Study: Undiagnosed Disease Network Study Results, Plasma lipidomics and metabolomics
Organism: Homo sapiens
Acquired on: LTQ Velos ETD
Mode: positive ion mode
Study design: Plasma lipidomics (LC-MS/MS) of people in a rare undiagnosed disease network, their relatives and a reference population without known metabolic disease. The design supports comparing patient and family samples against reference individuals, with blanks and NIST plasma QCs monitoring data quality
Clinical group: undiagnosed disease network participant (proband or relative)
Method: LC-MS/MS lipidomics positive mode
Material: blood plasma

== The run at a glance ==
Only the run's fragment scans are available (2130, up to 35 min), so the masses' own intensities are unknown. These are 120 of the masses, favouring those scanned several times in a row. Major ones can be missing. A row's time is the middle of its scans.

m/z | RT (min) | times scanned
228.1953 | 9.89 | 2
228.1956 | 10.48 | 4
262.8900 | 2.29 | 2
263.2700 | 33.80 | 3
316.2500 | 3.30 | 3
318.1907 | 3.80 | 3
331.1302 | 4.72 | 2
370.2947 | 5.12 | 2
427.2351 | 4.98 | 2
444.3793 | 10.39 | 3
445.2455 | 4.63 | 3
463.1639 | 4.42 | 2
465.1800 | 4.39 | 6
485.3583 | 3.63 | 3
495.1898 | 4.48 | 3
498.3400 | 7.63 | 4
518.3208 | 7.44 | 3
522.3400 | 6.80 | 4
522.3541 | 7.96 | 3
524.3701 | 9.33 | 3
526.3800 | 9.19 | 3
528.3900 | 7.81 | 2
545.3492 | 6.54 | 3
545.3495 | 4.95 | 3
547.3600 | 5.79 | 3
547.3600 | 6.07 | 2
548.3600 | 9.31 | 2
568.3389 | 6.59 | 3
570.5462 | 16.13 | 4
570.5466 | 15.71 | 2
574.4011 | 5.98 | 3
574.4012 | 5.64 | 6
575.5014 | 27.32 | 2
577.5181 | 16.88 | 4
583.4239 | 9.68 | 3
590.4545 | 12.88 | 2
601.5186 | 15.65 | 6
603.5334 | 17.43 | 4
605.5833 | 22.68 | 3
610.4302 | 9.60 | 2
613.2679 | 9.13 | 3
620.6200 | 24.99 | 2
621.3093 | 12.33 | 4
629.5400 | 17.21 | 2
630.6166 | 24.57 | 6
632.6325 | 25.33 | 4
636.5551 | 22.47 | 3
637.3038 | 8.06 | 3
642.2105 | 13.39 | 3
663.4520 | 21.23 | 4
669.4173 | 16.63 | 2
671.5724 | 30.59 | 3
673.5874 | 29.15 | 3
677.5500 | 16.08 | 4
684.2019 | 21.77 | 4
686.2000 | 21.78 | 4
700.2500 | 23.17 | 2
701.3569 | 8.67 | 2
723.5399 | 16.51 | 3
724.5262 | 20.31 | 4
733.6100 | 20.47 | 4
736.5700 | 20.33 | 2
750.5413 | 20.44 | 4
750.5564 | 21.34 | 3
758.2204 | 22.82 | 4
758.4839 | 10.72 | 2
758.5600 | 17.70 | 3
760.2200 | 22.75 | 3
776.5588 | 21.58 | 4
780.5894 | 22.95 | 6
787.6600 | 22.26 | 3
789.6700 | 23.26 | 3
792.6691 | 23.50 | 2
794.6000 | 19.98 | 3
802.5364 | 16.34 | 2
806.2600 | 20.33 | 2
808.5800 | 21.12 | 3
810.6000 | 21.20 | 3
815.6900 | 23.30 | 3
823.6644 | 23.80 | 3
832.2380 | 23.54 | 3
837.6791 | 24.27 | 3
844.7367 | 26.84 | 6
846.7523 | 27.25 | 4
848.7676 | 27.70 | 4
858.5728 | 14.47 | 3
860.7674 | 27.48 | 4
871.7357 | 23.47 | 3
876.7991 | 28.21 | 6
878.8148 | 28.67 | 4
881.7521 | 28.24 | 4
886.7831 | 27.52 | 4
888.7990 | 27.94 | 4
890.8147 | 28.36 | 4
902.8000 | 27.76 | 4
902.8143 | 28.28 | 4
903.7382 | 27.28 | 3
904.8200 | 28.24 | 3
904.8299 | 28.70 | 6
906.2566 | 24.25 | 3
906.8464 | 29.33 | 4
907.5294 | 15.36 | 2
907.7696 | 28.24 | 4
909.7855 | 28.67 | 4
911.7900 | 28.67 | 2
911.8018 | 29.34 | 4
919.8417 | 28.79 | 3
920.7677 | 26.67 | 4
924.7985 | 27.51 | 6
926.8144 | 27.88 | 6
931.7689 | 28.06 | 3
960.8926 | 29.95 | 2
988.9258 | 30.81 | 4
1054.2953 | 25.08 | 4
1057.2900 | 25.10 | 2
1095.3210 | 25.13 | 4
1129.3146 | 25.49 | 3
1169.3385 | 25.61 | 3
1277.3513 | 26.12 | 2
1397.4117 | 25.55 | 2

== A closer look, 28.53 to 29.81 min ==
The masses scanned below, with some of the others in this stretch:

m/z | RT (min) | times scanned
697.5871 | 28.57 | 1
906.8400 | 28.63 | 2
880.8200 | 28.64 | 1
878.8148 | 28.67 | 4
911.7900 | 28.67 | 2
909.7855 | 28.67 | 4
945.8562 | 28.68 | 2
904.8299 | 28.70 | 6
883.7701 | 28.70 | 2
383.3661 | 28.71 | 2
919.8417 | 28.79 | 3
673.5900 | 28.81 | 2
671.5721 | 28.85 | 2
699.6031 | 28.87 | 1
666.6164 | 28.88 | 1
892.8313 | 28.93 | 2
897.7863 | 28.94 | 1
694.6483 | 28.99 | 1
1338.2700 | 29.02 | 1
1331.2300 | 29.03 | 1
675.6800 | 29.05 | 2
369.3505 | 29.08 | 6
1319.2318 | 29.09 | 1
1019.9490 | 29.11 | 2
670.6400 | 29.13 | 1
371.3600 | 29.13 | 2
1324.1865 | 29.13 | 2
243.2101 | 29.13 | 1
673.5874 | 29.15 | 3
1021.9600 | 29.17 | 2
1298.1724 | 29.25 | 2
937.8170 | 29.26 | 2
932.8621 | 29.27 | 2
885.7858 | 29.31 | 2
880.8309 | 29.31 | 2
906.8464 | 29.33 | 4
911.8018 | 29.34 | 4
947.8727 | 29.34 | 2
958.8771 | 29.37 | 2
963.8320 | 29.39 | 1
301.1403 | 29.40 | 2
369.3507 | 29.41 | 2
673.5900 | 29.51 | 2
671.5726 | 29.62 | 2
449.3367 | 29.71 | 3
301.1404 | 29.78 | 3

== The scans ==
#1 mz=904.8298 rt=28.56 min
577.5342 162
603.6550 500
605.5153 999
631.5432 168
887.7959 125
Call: C57H110NO6+; most likely C57H106O6 as [M+NH4]+. No structure assigned. A better scan would help confirm this.
Peaks: 605.5153 C38H69O5+

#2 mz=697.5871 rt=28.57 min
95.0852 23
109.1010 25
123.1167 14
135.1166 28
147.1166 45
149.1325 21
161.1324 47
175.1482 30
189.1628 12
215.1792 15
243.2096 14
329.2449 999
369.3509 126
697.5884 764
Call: C47H78NaO2+; most likely C47H78O2 as [M+Na]+. No structure assigned. Class: Steroids and steroid derivatives.
Peaks: 147.1166 C11H15+; 161.1324 C12H17+; 329.2449 C20H34NaO2+; 369.3509 C27H45+; 697.5884 precursor

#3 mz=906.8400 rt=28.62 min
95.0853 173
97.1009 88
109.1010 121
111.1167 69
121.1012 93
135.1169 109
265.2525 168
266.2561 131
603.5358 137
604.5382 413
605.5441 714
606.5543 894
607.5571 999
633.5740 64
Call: Tentative composition C57H110NO6+. What was isolated is the M+2 isotope of that ion.

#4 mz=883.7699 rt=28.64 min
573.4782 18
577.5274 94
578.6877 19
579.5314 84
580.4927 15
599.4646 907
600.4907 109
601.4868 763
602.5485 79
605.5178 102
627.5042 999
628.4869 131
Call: Tentative composition C55H104NaO6+. A better scan would help confirm this.

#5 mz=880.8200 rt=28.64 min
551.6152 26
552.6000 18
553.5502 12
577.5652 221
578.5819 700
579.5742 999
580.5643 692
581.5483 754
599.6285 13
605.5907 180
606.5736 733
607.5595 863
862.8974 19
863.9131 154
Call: Tentative composition C55H108NO6+. What was isolated is the M+2 isotope of that ion.

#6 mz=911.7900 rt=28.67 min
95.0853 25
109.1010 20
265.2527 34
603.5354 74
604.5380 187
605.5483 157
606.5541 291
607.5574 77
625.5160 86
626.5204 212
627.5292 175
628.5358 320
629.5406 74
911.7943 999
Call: Tentative composition C57H106NaO6+. Class: Glycerolipids. What was isolated is the M+2 isotope of that ion.

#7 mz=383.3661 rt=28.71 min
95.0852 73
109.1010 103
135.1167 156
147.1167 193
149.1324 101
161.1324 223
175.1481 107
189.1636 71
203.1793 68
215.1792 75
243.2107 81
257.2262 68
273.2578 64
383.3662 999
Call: Composition C28H47+; not identified further. Class: Steroids and steroid derivatives.
Peaks: 95.0852 C7H11+; 109.1010 C8H13+; 135.1167 C10H15+; 147.1167 C11H15+; 149.1324 C11H17+; 161.1324 C12H17+; 175.1481 C13H19+; 189.1636 C14H21+ (loss of C14H26); 203.1793 C15H23+ (loss of C13H24); 215.1792 C16H23+ (loss of C12H24); 243.2107 C18H27+ (loss of C10H20); 257.2262 C19H29+ (loss of C9H18); 273.2578 C20H33+ (loss of C8H14); 383.3662 precursor

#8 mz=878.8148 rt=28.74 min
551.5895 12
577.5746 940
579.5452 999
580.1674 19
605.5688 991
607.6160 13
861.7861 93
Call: Tentative composition C55H108NO6+.

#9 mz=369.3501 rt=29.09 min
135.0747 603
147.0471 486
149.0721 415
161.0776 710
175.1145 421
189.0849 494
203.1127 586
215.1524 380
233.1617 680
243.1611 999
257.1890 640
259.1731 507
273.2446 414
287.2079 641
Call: Composition C27H45+; not identified further. A better scan would help confirm this. Much of the strong signal is not assigned to this ion.

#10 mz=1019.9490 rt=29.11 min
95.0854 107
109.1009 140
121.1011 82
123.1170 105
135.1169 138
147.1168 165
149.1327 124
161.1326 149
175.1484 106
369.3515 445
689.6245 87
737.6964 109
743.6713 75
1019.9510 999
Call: C72H123O2+; most likely C72H122O2 as [M+H]+. No structure assigned. A better scan would help confirm this.
Ranked candidates for C72H122O2 [M+H]+: CC(C)CCCC(C)C1CCC2C3CC=C4CC(CCCCCCCCC=CCCCCCCCC(=O)OC5CCC6(C)C(=CCC7C6CCC6(C)C(C(C)CCCC(C)C)CCC76)C5)CCC4(C)C3CCC12C: 0.25; not listed: 0.75
Peaks: 95.0854 C7H11+; 109.1009 C8H13+; 121.1011 C9H13+; 123.1170 C9H15+; 135.1169 C10H15+; 147.1168 C11H15+; 149.1327 C11H17+; 161.1326 C12H17+; 175.1484 C13H19+; 369.3515 C27H45+; 689.6245 C48H81O2+; 737.6964 C54H89+; 743.6713 C52H87O2+; 1019.9510 precursor

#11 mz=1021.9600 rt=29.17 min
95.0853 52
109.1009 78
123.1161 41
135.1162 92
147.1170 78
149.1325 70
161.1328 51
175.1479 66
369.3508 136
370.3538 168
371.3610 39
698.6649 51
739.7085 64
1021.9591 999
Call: Low-mass fragments fit 161.1328 C12H17+, 149.1325 C11H17+, 147.1170 C11H15+, 135.1162 C10H15+, 123.1161 C9H15+, 109.1009 C8H13+, 95.0853 C7H11+. Formula: undetermined. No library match.

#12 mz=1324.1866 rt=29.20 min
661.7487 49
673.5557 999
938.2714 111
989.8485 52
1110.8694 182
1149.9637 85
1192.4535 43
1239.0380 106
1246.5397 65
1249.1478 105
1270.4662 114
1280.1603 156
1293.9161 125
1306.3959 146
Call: Tentative composition C90H156NaO4+. Another ion of the same compound would help confirm this. Much of the strong signal is not assigned to this ion.

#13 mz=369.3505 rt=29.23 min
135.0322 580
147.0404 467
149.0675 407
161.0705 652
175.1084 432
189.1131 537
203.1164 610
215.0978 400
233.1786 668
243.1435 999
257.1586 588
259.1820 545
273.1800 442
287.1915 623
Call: Composition C27H45+; not identified further. A better scan would help confirm this. Much of the strong signal is not assigned to this ion.

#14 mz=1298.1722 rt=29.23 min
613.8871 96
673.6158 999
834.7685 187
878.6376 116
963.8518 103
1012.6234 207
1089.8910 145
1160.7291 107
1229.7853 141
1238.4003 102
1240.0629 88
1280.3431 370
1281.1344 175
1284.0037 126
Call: Tentative composition C90H153O4+. Another ion of the same compound would help confirm this.

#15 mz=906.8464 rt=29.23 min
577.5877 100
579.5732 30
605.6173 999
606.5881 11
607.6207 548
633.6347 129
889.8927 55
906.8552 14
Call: Composition C57H112NO6+; not identified further. A better scan would help confirm this.

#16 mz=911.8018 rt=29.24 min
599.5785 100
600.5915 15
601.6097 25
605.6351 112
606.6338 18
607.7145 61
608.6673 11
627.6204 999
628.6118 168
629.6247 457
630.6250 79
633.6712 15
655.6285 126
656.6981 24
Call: Composition C57H108NaO6+; not identified further. A better scan would help confirm this.

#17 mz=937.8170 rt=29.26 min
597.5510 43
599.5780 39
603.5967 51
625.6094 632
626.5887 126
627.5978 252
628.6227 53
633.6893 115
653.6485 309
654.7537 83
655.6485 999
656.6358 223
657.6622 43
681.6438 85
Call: Composition C59H110NaO6+; not identified further. A better scan would help confirm this.

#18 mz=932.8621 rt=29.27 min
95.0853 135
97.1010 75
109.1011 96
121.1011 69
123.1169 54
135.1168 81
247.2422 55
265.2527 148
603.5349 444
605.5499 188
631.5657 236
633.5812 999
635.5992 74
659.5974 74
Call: [M+NH4]+ of TG 56:2, C59H110O6 (rule-based lipid annotation).
Peaks: 95.0853 C7H11+; 97.1010 C7H13+; 109.1011 C8H13+; 121.1011 C9H13+; 123.1169 C9H15+; 135.1168 C10H15+; 247.2422 C18H31+; 265.2527 C18H33O+; 603.5349 C39H71O4+; 605.5499 C39H73O4+; 631.5657 C41H75O4+; 633.5812 C41H77O4+; 635.5992 C41H79O4+; 659.5974 C43H79O4+

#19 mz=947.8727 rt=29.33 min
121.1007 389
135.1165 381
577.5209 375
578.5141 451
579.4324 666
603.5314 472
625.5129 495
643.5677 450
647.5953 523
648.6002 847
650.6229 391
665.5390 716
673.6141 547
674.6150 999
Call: Tentative composition C59H115N2O6+. Another ion of the same compound would help confirm this.
Peaks: 121.1007 C9H13+; 135.1165 C10H15+; 577.5209 C37H69O4+; 578.5141 C36H68NO4+; 603.5314 C34H71N2O6+; 625.5129 C36H69N2O6+; 673.6141 C44H81O4+

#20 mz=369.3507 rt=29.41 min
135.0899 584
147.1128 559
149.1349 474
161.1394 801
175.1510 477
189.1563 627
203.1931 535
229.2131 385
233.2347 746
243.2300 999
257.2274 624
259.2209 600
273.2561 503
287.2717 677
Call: Tentative composition C27H45+. Much of the strong signal is not assigned to this ion.

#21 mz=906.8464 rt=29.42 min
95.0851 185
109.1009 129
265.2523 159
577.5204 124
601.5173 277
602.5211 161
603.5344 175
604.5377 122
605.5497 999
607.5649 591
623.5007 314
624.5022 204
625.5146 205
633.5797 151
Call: triacylglycerol; TG 54:1; C57H108O6; [M+NH4]+. Sum composition; the individual chains are not resolved.
Peaks: 95.0851 C7H11+; 109.1009 C8H13+; 265.2523 C18H33O+; 577.5204 C37H69O4+; 605.5497 C39H73O4+; 607.5649 C39H75O4+; 633.5797 C41H77O4+

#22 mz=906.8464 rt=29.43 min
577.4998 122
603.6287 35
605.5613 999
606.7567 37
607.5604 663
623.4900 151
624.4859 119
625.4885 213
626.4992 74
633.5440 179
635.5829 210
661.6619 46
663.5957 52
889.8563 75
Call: Composition C57H112NO6+; not identified further.

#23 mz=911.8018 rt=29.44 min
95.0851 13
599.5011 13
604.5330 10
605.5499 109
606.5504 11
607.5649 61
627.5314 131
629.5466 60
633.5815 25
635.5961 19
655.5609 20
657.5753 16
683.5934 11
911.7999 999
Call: Appears at about the same time as scan 21, and the two masses fit one molecule, C57H108O6, as [M+NH4]+ there and [M+Na]+ here. The ion is then C57H108NaO6+.
Peaks: 95.0851 C7H11+; 599.5011 C37H68NaO4+; 627.5314 C39H72NaO4+; 629.5466 C39H74NaO4+; 655.5609 C41H76NaO4+; 683.5934 C43H80NaO4+; 911.7999 precursor

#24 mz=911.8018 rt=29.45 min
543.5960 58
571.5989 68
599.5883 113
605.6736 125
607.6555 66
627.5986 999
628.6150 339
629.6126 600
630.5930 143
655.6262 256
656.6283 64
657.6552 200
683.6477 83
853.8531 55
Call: Elutes with scan 21, and the two masses fit one molecule, C57H108O6, as [M+NH4]+ there and [M+Na]+ here. So this ion is probably C57H108NaO6+.

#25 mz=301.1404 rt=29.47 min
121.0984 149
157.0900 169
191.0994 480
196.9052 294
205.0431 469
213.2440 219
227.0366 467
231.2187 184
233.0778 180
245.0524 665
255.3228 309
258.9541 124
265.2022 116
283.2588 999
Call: Tentative composition C16H22NaO4+. A better scan would help confirm this. Much of the strong signal is not assigned to this ion.

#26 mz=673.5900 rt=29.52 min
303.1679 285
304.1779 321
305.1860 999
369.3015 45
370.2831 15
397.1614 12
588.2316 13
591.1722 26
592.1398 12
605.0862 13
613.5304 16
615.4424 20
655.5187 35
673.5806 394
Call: C45H78NaO2+; most likely C45H78O2 as [M+Na]+. No structure assigned. Class: Steroids and steroid derivatives. A better scan would help confirm this.
Peaks: 305.1860 C20H26NaO+

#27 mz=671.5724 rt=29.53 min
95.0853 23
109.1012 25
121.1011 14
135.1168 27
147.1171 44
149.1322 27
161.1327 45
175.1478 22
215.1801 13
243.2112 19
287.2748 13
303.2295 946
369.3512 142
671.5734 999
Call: Tentatively the lipid CE 18:2 (C45H76O2, [M+Na]+).
Peaks: 147.1171 C11H15+; 161.1327 C12H17+; 303.2295 C18H32NaO2+; 369.3512 C27H45+; 671.5734 precursor

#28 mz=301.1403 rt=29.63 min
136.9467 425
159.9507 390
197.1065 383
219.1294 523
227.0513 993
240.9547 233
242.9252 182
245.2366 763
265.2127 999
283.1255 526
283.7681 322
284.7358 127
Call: Tentative composition C16H22NaO4+. A better scan would help confirm this. Much of the strong signal is not assigned to this ion.

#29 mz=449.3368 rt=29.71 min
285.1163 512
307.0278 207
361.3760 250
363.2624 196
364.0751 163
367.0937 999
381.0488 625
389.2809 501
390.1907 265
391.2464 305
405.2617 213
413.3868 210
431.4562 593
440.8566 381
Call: Tentative composition C26H45N2O4+. A better scan would help confirm this. Much of the strong signal is not assigned to this ion.

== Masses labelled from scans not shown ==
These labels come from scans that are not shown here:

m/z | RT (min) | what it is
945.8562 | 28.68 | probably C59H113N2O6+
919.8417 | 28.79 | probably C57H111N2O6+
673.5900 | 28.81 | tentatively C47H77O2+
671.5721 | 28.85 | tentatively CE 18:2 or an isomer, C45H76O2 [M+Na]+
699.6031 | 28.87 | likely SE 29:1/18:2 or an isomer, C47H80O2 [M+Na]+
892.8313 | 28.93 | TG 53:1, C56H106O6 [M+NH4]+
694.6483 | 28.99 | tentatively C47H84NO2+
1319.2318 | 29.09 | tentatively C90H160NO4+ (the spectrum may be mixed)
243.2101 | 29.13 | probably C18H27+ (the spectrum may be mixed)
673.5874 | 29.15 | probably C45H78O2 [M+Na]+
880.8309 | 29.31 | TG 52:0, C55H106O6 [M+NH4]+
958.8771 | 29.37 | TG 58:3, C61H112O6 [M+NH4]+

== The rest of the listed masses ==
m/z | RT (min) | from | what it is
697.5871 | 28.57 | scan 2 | probably C47H78O2 [M+Na]+
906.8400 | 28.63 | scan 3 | perhaps an isotope peak of C57H110NO6+
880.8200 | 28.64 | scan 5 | perhaps an isotope peak of C55H108NO6+
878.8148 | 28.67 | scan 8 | tentatively C55H108NO6+
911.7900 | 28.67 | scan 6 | perhaps an isotope peak of C57H106NaO6+
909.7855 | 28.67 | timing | probably [M+Na]+ of the molecule that gives 904.8299 (C57H106O6)
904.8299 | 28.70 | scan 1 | probably C57H106O6 [M+NH4]+
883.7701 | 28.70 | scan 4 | tentatively C55H104NaO6+
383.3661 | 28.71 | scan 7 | C28H47+
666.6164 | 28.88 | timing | probably [M+NH4]+ of the molecule that gives 671.5721 (tentatively CE 18:2 or an isomer)
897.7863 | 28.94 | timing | probably [M+Na]+ of the molecule that gives 892.8313 (TG 53:1)
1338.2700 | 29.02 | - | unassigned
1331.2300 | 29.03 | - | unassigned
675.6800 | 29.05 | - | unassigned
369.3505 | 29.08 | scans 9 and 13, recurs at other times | probably C27H45+ (the spectrum may be mixed) (perhaps background, or a peak's tail)
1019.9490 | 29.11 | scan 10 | probably C72H122O2 [M+H]+
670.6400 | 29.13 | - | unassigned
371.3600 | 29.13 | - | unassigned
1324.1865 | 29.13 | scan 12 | tentatively C90H156NaO4+ (the spectrum may be mixed)
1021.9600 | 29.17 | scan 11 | unassigned
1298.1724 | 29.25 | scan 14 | tentatively C90H153O4+
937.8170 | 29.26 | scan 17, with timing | probably [M+Na]+ of the molecule that gives 932.8621 (TG 56:2)
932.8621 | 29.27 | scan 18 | TG 56:2, C59H110O6 [M+NH4]+
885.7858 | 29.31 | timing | probably [M+Na]+ of the molecule that gives 880.8309 (TG 52:0)
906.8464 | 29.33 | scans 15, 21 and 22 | TG 54:1, C57H108O6 [M+NH4]+
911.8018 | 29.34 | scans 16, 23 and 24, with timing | probably [M+Na]+ of the molecule that gives 906.8464 (TG 54:1)
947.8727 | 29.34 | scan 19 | tentatively C59H115N2O6+
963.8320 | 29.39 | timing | probably [M+Na]+ of the molecule that gives 958.8771 (TG 58:3)
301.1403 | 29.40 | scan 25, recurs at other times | tentatively C16H22NaO4+ (the spectrum may be mixed) (perhaps background, or a peak's tail)
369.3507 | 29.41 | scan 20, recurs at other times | tentatively C27H45+ (the spectrum may be mixed) (perhaps background, or a peak's tail)
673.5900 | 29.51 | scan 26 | probably C45H78O2 [M+Na]+
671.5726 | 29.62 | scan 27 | tentatively CE 18:2, C45H76O2 [M+Na]+
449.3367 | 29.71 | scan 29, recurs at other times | tentatively C26H45N2O4+ (the spectrum may be mixed) (perhaps background, or a peak's tail)
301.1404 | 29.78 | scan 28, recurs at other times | tentatively C16H22NaO4+ (the spectrum may be mixed) (perhaps background, or a peak's tail)

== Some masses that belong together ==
- At 28.70 min, 2 masses probably come from one molecule, C57H106O6: 904.8299 [M+NH4]+ and 909.7855 [M+Na]+.
- At 28.85 min, 2 masses probably come from one molecule, tentatively CE 18:2 or an isomer (C45H76O2): 671.5721 [M+Na]+ and 666.6164 [M+NH4]+.
- At 28.93 min, 2 masses probably come from one molecule, TG 53:1 (C56H106O6): 892.8313 [M+NH4]+ and 897.7863 [M+Na]+.
- At 29.27 min, 2 masses probably come from one molecule, TG 56:2 (C59H110O6): 932.8621 [M+NH4]+ and 937.8170 [M+Na]+.
- At 29.31 min, 2 masses probably come from one molecule, TG 52:0 (C55H106O6): 880.8309 [M+NH4]+ and 885.7858 [M+Na]+.
- At 29.33 min, 2 masses probably come from one molecule, TG 54:1 (C57H108O6): 906.8464 [M+NH4]+ and 911.8018 [M+Na]+.
- At 29.37 min, 2 masses probably come from one molecule, TG 58:3 (C61H112O6): 958.8771 [M+NH4]+ and 963.8320 [M+Na]+.